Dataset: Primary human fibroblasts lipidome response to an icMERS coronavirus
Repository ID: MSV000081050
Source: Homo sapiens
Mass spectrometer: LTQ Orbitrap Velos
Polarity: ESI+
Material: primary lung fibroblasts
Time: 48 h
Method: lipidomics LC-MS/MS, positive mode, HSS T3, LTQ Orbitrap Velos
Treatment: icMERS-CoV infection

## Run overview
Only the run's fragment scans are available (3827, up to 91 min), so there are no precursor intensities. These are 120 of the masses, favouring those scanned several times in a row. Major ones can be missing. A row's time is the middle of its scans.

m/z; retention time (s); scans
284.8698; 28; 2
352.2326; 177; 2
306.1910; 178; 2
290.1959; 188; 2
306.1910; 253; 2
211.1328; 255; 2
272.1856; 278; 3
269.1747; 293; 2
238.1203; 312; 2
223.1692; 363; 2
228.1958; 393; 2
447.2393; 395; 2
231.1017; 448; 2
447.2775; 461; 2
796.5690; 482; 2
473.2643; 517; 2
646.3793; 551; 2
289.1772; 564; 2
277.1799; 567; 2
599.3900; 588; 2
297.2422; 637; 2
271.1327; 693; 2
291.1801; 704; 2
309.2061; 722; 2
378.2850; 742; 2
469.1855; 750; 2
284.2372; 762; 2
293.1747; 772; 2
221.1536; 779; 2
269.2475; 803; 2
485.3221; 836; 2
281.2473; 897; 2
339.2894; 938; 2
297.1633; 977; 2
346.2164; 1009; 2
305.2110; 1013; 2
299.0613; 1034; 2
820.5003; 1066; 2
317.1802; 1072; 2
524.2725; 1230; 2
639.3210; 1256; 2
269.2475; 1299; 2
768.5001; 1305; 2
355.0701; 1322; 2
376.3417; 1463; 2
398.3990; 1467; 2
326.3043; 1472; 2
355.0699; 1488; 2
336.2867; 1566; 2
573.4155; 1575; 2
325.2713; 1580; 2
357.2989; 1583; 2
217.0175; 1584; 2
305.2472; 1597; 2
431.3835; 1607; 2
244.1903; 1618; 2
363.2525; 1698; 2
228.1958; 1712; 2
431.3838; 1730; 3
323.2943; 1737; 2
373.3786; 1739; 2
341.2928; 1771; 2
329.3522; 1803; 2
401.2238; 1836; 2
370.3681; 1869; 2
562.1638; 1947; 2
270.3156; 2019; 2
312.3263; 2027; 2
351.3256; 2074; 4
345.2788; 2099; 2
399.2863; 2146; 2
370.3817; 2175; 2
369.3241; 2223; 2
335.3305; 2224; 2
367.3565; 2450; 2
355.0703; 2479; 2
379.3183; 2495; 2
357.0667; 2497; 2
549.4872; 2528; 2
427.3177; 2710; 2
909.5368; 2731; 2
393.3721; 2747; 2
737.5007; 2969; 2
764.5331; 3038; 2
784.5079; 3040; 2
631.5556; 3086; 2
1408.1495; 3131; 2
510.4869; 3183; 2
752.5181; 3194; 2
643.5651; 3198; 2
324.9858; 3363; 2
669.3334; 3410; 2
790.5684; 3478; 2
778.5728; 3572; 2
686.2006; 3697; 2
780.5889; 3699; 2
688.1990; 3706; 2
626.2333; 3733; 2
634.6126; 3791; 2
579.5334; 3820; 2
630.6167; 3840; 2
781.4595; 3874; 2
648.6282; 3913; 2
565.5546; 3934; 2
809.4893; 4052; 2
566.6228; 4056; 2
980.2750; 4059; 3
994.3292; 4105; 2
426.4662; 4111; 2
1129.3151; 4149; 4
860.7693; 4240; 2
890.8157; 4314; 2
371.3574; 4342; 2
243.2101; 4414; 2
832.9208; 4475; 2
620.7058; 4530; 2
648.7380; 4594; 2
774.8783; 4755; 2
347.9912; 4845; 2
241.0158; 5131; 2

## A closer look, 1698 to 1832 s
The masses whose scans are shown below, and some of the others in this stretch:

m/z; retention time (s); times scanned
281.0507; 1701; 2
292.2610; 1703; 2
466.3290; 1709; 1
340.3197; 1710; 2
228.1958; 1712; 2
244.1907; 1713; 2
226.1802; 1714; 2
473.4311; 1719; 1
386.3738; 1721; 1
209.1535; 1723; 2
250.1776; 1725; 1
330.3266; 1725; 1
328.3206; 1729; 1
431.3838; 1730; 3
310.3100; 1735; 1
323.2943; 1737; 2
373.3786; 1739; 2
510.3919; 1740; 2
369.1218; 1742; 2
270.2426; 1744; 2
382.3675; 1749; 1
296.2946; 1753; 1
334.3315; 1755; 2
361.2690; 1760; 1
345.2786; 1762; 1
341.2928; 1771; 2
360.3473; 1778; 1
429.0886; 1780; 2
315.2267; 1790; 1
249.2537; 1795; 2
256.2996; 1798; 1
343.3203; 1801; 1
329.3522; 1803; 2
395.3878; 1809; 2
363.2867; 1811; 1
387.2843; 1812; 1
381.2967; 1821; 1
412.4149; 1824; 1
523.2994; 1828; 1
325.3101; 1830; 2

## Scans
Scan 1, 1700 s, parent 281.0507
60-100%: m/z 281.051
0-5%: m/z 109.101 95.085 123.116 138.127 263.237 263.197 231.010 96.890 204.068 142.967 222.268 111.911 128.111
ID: Unassigned.

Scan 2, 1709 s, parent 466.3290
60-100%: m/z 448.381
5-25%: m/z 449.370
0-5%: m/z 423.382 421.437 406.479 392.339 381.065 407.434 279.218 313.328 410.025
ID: Ion formula C23H49NO6P+; adduct and structure open. A better scan would help confirm this. Much of the strong signal is not assigned to this ion.

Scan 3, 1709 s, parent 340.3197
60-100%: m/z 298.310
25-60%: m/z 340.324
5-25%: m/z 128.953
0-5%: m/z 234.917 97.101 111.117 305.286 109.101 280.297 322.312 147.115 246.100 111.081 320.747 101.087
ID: Ion formula probably C21H42NO2+. A better scan would help confirm this.
Fragment ions: 340.324: precursor; 298.310: C19H40NO+

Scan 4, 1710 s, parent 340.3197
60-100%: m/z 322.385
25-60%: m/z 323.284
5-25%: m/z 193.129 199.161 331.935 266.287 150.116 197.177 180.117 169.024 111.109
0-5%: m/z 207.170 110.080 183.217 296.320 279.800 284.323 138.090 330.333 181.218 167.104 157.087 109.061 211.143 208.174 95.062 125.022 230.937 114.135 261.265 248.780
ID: Ion formula probably C21H42NO2+. A better scan would help confirm this. Much of the strong signal is not assigned to this ion.

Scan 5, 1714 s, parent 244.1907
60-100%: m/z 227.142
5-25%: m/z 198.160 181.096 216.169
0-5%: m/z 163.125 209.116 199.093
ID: Ion formula probably C13H26NO3+. A better scan would help confirm this. Much of the strong signal is not assigned to this ion.

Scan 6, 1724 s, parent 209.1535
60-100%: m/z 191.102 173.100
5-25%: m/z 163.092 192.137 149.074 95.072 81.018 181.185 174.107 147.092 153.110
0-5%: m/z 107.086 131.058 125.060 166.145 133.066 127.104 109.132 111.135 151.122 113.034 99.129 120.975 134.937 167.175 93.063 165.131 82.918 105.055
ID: Ion formula C13H21O2+; adduct and structure open. A better scan would help confirm this. Much of the strong signal is not assigned to this ion.

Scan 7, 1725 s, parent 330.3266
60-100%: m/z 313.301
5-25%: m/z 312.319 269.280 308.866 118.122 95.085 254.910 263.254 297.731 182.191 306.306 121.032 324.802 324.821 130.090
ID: Losses from the precursor: NH3 to 313.301. Fragments with one fitting formula: 118.122 C6H16NO+, 95.085 C7H11+.

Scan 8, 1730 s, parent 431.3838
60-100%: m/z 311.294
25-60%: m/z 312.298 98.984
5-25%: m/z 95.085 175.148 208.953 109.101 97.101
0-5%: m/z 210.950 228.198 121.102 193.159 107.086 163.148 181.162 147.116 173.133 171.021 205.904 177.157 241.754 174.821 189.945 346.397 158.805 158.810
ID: Fragments with one fitting formula: 109.101 C8H13+, 97.101 C7H13+, 95.085 C7H11+.

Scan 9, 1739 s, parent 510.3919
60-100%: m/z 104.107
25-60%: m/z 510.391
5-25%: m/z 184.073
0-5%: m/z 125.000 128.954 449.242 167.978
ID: Likely the lipid LPC O-18:0 (C26H56NO6P, [M+H]+).
Fragment ions: 510.391: precursor; 184.073: C5H15NO4P+; 104.107: C5H14NO+

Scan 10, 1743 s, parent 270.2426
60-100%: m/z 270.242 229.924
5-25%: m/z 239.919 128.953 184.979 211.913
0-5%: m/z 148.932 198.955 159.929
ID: Ion formula probably C16H32NO2+. A better scan would help confirm this.

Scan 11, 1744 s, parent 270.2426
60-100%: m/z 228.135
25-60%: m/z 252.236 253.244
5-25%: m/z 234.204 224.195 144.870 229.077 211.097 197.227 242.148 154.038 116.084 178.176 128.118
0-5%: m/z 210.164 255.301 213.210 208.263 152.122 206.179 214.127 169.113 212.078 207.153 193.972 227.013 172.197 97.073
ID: Ion formula probably C16H32NO2+. Much of the strong signal is not assigned to this ion.

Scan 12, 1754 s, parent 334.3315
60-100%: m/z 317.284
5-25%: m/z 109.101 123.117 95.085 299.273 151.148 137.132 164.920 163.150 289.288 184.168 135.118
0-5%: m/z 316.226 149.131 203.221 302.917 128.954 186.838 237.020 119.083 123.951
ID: Ion formula probably C19H44NO3+. This ion alone may not settle the call.

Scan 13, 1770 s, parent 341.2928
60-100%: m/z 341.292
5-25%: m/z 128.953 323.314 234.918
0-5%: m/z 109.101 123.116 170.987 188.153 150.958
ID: Fragments with one fitting formula: 123.116 C9H15+, 109.101 C8H13+.

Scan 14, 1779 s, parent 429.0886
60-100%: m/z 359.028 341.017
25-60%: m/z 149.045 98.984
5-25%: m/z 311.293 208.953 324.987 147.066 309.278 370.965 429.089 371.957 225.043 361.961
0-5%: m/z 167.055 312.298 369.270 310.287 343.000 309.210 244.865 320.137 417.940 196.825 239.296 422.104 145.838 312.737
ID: Likely siloxane background ion.

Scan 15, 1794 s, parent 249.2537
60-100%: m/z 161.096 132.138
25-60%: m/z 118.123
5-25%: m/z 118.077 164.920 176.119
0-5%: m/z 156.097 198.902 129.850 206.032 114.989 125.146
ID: Fragments with one fitting formula: 132.138 C7H18NO+, 118.123 C6H16NO+.

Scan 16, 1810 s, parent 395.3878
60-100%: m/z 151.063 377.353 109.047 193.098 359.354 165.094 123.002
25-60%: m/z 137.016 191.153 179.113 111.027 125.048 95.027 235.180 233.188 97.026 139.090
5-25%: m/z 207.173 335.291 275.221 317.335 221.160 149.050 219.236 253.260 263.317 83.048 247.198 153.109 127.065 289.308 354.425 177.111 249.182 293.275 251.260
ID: Ion formula C26H51O2+; adduct and structure open. A better scan would help confirm this. Much of the strong signal is not assigned to this ion.

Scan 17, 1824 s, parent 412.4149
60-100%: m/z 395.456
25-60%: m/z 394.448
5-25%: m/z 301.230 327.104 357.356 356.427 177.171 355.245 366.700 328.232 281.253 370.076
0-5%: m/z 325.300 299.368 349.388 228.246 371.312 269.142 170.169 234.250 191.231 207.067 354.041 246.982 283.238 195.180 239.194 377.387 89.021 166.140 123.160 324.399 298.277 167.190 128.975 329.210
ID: Ion formula probably C26H54NO2+. A better scan would help confirm this. Much of the strong signal is not assigned to this ion.

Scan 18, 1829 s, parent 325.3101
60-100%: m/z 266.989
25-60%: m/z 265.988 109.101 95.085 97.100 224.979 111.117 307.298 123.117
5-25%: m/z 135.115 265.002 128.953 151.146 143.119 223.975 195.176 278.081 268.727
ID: Ion formula C21H41O2+; adduct and structure open. A better scan would help confirm this.

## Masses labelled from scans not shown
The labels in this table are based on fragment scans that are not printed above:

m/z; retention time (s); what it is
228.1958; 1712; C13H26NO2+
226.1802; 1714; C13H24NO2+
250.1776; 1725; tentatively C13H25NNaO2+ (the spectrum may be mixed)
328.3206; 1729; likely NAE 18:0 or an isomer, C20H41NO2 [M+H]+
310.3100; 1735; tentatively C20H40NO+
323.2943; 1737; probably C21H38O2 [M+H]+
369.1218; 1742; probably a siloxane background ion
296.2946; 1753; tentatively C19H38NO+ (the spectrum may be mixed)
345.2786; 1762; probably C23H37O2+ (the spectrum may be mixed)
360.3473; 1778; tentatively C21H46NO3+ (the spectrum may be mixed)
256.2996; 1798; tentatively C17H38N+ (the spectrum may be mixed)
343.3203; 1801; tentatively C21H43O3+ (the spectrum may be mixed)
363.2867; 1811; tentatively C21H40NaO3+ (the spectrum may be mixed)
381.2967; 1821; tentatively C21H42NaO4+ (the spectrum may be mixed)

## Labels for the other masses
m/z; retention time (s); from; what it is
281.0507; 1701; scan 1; not assigned
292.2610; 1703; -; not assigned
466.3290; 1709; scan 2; probably C23H49NO6P+ (the spectrum may be mixed)
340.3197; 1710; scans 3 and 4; tentatively C21H42NO2+
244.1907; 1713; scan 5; tentatively C13H26NO3+ (the spectrum may be mixed)
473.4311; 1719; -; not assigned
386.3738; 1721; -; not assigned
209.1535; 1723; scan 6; probably C13H21O2+ (the spectrum may be mixed)
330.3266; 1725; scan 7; not assigned
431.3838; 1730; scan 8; not assigned
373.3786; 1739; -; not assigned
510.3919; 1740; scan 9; likely LPC O-18:0, C26H56NO6P [M+H]+
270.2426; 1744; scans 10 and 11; tentatively C16H32NO2+
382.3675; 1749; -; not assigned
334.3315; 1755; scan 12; tentatively C19H44NO3+
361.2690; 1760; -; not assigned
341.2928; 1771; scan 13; not assigned
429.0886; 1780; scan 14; probably a siloxane background ion
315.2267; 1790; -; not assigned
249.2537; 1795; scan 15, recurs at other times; not assigned (perhaps background, or a peak's tail)
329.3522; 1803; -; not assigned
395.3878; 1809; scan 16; probably C26H51O2+ (the spectrum may be mixed)
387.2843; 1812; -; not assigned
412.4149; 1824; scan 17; tentatively C26H54NO2+ (the spectrum may be mixed)
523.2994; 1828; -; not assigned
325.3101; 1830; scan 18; probably C21H41O2+